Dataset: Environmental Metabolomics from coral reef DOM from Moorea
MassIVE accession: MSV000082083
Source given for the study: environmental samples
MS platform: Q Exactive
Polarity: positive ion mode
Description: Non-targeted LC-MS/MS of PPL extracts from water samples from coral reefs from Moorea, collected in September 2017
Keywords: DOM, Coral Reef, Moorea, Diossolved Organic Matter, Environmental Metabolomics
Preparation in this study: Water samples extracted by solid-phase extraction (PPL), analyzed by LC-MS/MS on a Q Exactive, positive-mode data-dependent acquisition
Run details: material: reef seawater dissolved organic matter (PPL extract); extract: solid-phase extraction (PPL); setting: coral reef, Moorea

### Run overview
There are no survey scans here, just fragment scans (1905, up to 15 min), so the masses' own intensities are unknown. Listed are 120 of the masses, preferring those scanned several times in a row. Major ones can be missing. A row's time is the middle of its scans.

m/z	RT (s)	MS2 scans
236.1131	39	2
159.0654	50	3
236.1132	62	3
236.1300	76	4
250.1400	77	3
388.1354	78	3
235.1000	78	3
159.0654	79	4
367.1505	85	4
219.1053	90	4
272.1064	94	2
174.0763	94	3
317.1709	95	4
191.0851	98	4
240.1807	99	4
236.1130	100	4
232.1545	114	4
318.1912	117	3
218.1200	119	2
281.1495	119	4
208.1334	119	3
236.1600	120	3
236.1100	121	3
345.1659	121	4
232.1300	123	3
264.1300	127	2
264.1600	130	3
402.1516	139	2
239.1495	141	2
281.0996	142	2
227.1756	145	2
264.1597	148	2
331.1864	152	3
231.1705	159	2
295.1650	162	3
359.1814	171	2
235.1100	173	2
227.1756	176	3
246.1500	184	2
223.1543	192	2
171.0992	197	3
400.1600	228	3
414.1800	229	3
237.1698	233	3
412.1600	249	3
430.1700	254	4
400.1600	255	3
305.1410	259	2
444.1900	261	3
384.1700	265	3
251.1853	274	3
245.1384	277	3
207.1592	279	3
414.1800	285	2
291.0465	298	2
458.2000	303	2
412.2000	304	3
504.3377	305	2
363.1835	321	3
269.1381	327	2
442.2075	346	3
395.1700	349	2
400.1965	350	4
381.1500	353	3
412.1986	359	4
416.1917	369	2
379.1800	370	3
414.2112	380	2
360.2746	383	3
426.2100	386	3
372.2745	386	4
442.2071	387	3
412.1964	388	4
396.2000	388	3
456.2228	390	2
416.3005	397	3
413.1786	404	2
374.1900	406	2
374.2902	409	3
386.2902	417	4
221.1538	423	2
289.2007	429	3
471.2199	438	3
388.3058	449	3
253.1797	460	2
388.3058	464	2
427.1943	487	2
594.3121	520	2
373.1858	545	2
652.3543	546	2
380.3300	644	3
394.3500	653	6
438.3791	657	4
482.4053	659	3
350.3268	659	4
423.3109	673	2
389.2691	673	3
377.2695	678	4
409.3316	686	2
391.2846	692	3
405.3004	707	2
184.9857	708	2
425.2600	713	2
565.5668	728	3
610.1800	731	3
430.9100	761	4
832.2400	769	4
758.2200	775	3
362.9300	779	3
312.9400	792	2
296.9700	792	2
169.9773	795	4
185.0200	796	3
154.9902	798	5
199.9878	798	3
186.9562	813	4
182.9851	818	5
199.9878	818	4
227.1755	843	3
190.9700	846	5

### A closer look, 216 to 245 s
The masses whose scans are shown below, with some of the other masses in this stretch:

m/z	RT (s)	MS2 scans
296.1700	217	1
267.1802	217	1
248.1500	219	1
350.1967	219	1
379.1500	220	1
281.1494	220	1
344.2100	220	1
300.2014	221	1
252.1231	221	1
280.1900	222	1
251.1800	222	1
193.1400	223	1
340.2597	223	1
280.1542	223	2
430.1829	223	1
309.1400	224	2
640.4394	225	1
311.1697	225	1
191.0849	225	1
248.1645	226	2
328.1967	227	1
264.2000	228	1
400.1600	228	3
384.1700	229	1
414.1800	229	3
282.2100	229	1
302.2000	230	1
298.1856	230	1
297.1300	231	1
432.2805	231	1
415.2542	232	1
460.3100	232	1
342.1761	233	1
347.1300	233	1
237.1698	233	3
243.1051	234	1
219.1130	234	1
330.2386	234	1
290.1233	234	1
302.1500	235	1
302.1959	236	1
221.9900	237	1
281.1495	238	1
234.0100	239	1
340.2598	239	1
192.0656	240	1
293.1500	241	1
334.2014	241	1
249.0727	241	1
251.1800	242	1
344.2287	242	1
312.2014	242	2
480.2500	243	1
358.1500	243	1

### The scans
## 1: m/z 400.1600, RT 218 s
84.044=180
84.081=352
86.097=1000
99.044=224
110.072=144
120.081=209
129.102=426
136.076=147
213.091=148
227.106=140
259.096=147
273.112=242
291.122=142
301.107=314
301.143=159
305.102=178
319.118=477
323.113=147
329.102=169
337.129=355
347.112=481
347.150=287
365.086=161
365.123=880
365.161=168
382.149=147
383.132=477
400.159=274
The ion is C18H26NO9+. (p = 1.00).
Annotated peaks: 400.159 precursor | 382.149 C18H24NO8+ (loss of H2O) | 365.123 C18H21O8+ (loss of H2O + NH3) | 347.112 C18H19O7+ (loss of 2 H2O + NH3) | 337.129 C17H21O7+ (loss of CH5NO2) | 329.102 C18H17O6+ | 323.113 C16H19O7+ (loss of C2H7NO2) | 319.118 C17H19O6+ | 305.102 C16H17O6+ | 301.107 C17H17O5+ | 291.122 C16H19O5+ | 273.112 C16H17O4+ | 259.096 C15H15O4+ | 213.091 C14H13O2+ | 99.044 C5H7O2+

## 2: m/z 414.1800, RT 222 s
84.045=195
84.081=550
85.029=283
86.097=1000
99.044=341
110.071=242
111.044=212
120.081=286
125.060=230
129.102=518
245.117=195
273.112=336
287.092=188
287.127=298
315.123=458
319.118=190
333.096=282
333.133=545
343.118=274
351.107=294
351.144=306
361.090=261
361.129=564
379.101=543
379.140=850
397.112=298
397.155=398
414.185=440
Likely metal adduct ion. (p = 0.60)

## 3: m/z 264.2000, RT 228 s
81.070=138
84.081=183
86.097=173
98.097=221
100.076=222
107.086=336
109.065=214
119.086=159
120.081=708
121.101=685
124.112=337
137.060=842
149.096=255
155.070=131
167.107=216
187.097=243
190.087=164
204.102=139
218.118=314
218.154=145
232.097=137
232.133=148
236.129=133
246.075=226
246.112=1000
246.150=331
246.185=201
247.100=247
Fragments with one fitting formula: 86.097 C5H12N+. Formula: undetermined. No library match.

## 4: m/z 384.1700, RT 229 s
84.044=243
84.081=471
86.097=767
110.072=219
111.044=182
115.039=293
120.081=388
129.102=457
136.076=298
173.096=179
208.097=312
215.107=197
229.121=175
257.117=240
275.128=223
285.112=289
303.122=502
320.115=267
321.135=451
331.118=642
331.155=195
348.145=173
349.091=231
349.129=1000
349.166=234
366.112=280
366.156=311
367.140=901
Likely metal adduct ion. (p = 0.61)

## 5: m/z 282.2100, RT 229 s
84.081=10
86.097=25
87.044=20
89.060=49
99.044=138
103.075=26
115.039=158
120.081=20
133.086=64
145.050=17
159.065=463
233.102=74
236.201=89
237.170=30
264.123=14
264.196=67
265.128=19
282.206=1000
Formula: undetermined. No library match.

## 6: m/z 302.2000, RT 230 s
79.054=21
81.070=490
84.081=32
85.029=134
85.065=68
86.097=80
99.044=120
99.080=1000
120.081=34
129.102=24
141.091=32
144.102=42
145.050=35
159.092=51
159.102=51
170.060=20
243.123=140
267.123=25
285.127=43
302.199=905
Fragments with one fitting formula: 99.080 C6H11O+, 99.044 C5H7O2+, 86.097 C5H12N+, 85.065 C5H9O+, 85.029 C4H5O2+, 81.070 C6H9+. Formula: undetermined. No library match.

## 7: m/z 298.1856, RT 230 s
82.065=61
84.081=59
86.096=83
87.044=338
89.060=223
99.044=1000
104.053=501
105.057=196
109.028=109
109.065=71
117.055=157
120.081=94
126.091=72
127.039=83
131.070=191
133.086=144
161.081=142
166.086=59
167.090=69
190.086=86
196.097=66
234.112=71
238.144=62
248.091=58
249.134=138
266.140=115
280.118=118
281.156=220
Likely formula C12H24O7 ([M+NH4]+, ion C12H28NO7+). This scan alone may not settle the call. (p = 0.92).
Annotated peaks: 249.134 C11H21O6+ | 196.097 C10H14NO3+ | 166.086 C9H12NO2+ | 161.081 C7H13O4+ | 133.086 C6H13O3+ | 131.070 C6H11O3+ | 127.039 C6H7O3+ | 117.055 C5H9O3+ | 109.065 C7H9O+ | 109.028 C6H5O2+ | 99.044 C5H7O2+ | 89.060 C4H9O2+ | 87.044 C4H7O2+

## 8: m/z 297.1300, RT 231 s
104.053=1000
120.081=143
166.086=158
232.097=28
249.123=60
Formula: undetermined. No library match.

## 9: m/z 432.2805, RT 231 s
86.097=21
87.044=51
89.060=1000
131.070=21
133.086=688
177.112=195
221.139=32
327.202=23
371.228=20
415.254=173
Likely Nonaethylene glycol, OCCOCCOCCOCCOCCOCCOCCOCCOCCO (C18H38O10, [M+NH4]+). (p = 0.88). Class: Organooxygen compounds.
Ranked candidates for C18H38O10 [M+NH4]+: Nonaethylene glycol, OCCOCCOCCOCCOCCOCCOCCOCCOCCO (88%) | none of these (12%)
Annotated peaks: 415.254 C18H39O10+ (loss of NH3) | 177.112 C8H17O4+ | 133.086 C6H13O3+ | 89.060 C4H9O2+ | 87.044 C4H7O2+

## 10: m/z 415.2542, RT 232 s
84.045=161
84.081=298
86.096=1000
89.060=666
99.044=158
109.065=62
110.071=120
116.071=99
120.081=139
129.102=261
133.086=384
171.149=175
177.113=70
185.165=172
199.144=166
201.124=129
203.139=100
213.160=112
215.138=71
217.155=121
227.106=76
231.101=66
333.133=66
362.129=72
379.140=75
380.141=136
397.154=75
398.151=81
Appears at about the same time as scan 9, and together they fit one molecule, C18H38O10, as [M+NH4]+ there and [M+H]+ here. Without that clue: Fragments with one fitting formula: 171.149 C9H19N2O+, 133.086 C6H13O3+, 129.102 C6H13N2O+, 120.081 C8H10N+, 116.071 C5H10NO2+, 110.071 C5H8N3+, 109.065 C7H9O+, 99.044 C5H7O2+, 89.060 C4H9O2+, 86.096 C5H12N+, 84.081 C5H10N+, 84.045 C4H6NO+. Formula: undetermined. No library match.

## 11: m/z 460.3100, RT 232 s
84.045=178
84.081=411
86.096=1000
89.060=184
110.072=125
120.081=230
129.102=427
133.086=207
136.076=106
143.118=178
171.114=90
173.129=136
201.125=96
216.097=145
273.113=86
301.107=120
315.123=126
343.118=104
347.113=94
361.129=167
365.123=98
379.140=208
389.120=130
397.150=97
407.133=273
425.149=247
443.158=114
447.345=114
Ion formula probably C20H46NO10+. This scan alone may not settle the call.

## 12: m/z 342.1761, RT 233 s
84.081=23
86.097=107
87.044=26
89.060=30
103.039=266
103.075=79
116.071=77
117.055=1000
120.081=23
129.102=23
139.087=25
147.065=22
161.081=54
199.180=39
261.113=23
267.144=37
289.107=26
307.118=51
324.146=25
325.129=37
Likely formula C13H24O9 ([M+NH4]+, ion C13H28NO9+). This scan alone may not settle the call. (p = 0.91).
Annotated peaks: 161.081 C7H13O4+ | 117.055 C5H9O3+ | 103.075 C5H11O2+ | 103.039 C4H7O3+

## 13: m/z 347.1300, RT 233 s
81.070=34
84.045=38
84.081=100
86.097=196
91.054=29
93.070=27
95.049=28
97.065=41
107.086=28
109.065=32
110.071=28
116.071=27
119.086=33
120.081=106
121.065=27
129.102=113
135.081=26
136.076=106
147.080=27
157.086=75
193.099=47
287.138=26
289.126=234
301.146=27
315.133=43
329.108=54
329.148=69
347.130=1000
Fragments with one fitting formula: 157.086 C8H13O3+, 136.076 C8H10NO+, 135.081 C9H11O+, 129.102 C6H13N2O+, 121.065 C8H9O+, 120.081 C8H10N+, 119.086 C9H11+, 116.071 C5H10NO2+, 110.071 C5H8N3+, 109.065 C7H9O+, 107.086 C8H11+, 97.065 C6H9O+, 95.049 C6H7O+, 93.070 C7H9+, 91.054 C7H7+, 86.097 C5H12N+, 84.081 C5H10N+, 84.045 C4H6NO+, 81.070 C6H9+. Formula: undetermined. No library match.

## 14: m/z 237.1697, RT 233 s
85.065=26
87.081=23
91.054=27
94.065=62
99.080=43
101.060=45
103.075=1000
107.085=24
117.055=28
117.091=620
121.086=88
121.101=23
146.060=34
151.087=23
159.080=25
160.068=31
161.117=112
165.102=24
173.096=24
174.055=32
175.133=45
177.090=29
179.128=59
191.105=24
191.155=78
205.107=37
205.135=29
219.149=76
Likely formula C11H24O5 ([M+H]+, ion C11H25O5+). (p = 0.94).
Annotated peaks: 179.128 C8H19O4+ (loss of C3H6O) | 175.133 C9H19O3+ (loss of C2H6O2) | 161.117 C8H17O3+ (loss of C3H8O2) | 121.086 C5H13O3+ | 117.091 C6H13O2+ | 103.075 C5H11O2+ | 101.060 C5H9O2+ | 99.080 C6H11O+

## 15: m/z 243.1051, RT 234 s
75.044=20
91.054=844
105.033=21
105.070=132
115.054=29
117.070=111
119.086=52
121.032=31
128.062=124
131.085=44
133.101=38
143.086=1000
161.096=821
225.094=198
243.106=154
Likely formula C12H18O3S ([M+H]+, ion C12H19O3S+). (p = 0.87).
Annotated peaks: 243.106 precursor | 225.094 C12H17O2S+ (loss of H2O) | 161.096 C11H13O+ | 143.086 C11H11+ | 131.085 C10H11+ | 128.062 C10H8+• | 119.086 C9H11+ | 117.070 C9H9+ | 105.070 C8H9+ | 91.054 C7H7+

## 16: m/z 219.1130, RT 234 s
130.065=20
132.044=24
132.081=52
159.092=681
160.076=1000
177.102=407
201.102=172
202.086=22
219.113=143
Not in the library, but it fragments like C5:0 Serotonin (CCCCC(=O)NCCc1c[nH]c2ccc(O)cc12) offset by -42.0470 = -C3H6. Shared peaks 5, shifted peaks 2. Likely C12H14N2O2, observed as [M+H]+.
Annotated peaks: 219.113 precursor | 202.086 C12H12NO2+ (loss of NH3) | 201.102 C12H13N2O+ (loss of H2O) | 177.102 C10H13N2O+ (loss of C2H2O) | 160.076 C10H10NO+ (loss of C2H5NO) | 159.092 C10H11N2+ (loss of C2H4O2) | 132.081 C9H10N+ (loss of C3H5NO2) | 132.044 C8H6NO+ (loss of C4H9NO)

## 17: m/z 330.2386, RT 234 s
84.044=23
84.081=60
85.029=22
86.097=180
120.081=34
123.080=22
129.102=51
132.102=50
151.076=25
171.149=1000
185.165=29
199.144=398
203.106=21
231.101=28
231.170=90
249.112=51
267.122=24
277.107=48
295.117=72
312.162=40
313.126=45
Likely formula C16H31N3O4 ([M+H]+, ion C16H32N3O4+). (p = 0.95).
Ranked candidates for C16H31N3O4 [M+H]+: Val-Val-Ile, CCC(C)C(NC(=O)C(NC(=O)C(N)C(C)C)C(C)C)C(=O)O (25%) | Val-Val-Leu, CC(C)CC(NC(=O)C(NC(=O)C(N)C(C)C)C(C)C)C(=O)O (16%) | none of these (59%)
Annotated peaks: 231.170 C11H23N2O3+ (loss of C5H9NO) | 199.144 C10H19N2O2+ | 171.149 C9H19N2O+ | 132.102 C6H14NO2+ | 129.102 C6H13N2O+ | 86.097 C5H12N+ | 84.081 C5H10N+

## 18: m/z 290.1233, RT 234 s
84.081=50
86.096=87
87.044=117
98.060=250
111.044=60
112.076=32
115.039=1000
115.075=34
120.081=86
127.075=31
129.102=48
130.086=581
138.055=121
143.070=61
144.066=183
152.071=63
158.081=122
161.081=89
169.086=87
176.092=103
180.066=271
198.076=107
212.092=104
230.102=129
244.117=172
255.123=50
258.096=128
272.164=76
Likely formula C12H19NO7 ([M+H]+, ion C12H20NO7+). (p = 0.99).
Annotated peaks: 244.117 C11H18NO5+ (loss of CH2O2) | 230.102 C10H16NO5+ (loss of C2H4O2) | 212.092 C10H14NO4+ (loss of C2H6O3) | 198.076 C9H12NO4+ (loss of C3H8O3) | 180.066 C9H10NO3+ | 176.092 C7H14NO4+ | 169.086 C9H13O3+ | 161.081 C7H13O4+ | 158.081 C7H12NO3+ | 152.071 C8H10NO2+ | 144.066 C6H10NO3+ | 143.070 C7H11O3+ | 138.055 C7H8NO2+ | 130.086 C6H12NO2+ | 120.081 C8H10N+ | 115.039 C5H7O3+ | 111.044 C6H7O2+ | 98.060 C5H8NO+ | 87.044 C4H7O2+ | 86.096 C5H12N+ | 84.081 C5H10N+

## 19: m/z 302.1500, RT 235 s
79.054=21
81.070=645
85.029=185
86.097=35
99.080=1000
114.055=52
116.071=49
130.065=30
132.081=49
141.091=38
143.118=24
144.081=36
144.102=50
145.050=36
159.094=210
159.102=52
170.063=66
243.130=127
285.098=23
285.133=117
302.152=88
Likely trp-pro, NC(Cc1c[nH]c2ccccc12)C(=O)N1CCCC1C(=O)O or a close isomer (C16H19N3O3, [M+H]+). (p = 0.81). Class: Carboxylic acids and derivatives.
Ranked candidates for C16H19N3O3 [M+H]+: trp-pro, NC(Cc1c[nH]c2ccccc12)C(=O)N1CCCC1C(=O)O (37%) | none of these (63%)
Annotated peaks: 302.152 precursor | 159.102 C8H15O3+ | 144.102 C7H14NO2+ | 132.081 C9H10N+ | 116.071 C5H10NO2+ | 114.055 C5H8NO2+ | 99.080 C6H11O+ | 85.029 C4H5O2+ | 81.070 C6H9+

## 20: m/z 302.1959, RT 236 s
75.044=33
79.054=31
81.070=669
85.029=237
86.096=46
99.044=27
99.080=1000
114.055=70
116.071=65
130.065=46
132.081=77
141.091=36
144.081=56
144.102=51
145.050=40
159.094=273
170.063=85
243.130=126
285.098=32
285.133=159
The ion is C15H28NO5+. (p = 1.00).
Annotated peaks: 145.050 C6H9O4+ | 144.102 C7H14NO2+ | 144.081 C10H10N+ | 132.081 C9H10N+ | 130.065 C9H8N+ | 116.071 C5H10NO2+ | 114.055 C5H8NO2+ | 99.080 C6H11O+ | 86.096 C5H12N+ | 85.029 C4H5O2+ | 81.070 C6H9+

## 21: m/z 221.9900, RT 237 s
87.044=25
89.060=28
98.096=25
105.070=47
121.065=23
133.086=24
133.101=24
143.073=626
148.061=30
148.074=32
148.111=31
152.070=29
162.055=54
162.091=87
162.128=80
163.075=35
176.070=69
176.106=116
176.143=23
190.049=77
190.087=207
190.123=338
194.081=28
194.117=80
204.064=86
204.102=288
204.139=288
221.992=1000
Formula: undetermined. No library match.

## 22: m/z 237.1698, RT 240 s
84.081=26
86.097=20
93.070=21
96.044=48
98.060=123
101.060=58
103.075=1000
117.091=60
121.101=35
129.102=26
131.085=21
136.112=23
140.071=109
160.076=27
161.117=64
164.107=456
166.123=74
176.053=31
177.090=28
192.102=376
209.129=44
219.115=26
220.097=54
The ion is C11H25O5+. This scan alone may not settle the call.

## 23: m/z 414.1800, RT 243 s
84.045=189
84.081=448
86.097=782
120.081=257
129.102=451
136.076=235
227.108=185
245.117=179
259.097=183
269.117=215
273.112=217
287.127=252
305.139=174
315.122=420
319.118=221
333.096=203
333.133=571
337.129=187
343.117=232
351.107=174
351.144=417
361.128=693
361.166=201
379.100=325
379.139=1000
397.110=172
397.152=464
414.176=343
Likely metal adduct ion. (p = 0.60)

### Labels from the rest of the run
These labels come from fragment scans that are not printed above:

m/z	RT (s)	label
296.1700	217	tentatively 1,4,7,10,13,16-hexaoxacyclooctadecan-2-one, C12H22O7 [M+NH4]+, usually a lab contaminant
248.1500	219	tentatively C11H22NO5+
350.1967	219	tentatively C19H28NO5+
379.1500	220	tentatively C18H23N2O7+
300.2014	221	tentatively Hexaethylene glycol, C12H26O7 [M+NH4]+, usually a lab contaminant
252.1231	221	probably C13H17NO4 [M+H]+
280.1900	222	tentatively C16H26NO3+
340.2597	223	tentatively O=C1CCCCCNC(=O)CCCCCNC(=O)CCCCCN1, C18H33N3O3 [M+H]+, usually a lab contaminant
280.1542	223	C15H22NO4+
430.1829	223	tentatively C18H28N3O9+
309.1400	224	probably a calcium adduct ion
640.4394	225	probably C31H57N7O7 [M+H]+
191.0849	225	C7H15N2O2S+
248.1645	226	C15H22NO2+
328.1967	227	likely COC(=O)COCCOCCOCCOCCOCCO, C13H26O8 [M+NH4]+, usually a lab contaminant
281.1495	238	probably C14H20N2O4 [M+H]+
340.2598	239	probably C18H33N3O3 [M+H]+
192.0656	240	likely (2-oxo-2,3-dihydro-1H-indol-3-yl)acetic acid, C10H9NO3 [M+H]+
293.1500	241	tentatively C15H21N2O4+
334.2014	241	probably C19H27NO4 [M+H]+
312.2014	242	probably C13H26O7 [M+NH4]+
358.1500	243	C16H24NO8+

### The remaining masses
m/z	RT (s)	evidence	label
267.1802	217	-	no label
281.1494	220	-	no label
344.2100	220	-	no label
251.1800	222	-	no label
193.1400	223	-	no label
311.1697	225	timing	probably [M+H]+ of the molecule that gives 328.1967 (likely COC(=O)COCCOCCOCCOCCOCCO), usually a lab contaminant
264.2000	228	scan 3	no label
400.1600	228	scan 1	C18H26NO9+
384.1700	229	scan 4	probably a metal adduct ion
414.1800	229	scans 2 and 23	probably a metal adduct ion
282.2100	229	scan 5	no label
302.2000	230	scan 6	no label
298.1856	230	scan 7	probably C12H24O7 [M+NH4]+
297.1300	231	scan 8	no label
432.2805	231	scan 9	likely Nonaethylene glycol, C18H38O10 [M+NH4]+, usually a lab contaminant
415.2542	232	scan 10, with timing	probably [M+H]+ of the molecule that gives 432.2805 (likely Nonaethylene glycol), usually a lab contaminant
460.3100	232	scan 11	tentatively C20H46NO10+
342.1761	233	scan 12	probably C13H24O9 [M+NH4]+
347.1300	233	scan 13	no label
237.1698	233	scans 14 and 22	probably C11H24O5 [M+H]+
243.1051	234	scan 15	probably C12H18O3S [M+H]+
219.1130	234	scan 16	probably C12H14N2O2 [M+H]+
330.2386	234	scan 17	probably C16H31N3O4 [M+H]+
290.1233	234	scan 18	probably C12H19NO7 [M+H]+
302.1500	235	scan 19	likely trp-pro or an isomer, C16H19N3O3 [M+H]+
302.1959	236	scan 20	C15H28NO5+
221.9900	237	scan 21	no label
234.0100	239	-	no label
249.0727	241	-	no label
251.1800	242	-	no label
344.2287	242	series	likely a PEG-type polymer or detergent, one of a series with steps of C2H4O
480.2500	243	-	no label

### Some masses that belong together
- At 227 s, 2 masses probably come from one molecule, likely COC(=O)COCCOCCOCCOCCOCCO (C13H26O8), usually a lab contaminant: 328.1967 [M+NH4]+ and 311.1697 [M+H]+.
- At 231 s, 2 masses probably come from one molecule, likely Nonaethylene glycol (C18H38O10), usually a lab contaminant: 432.2805 [M+NH4]+ and 415.2542 [M+H]+.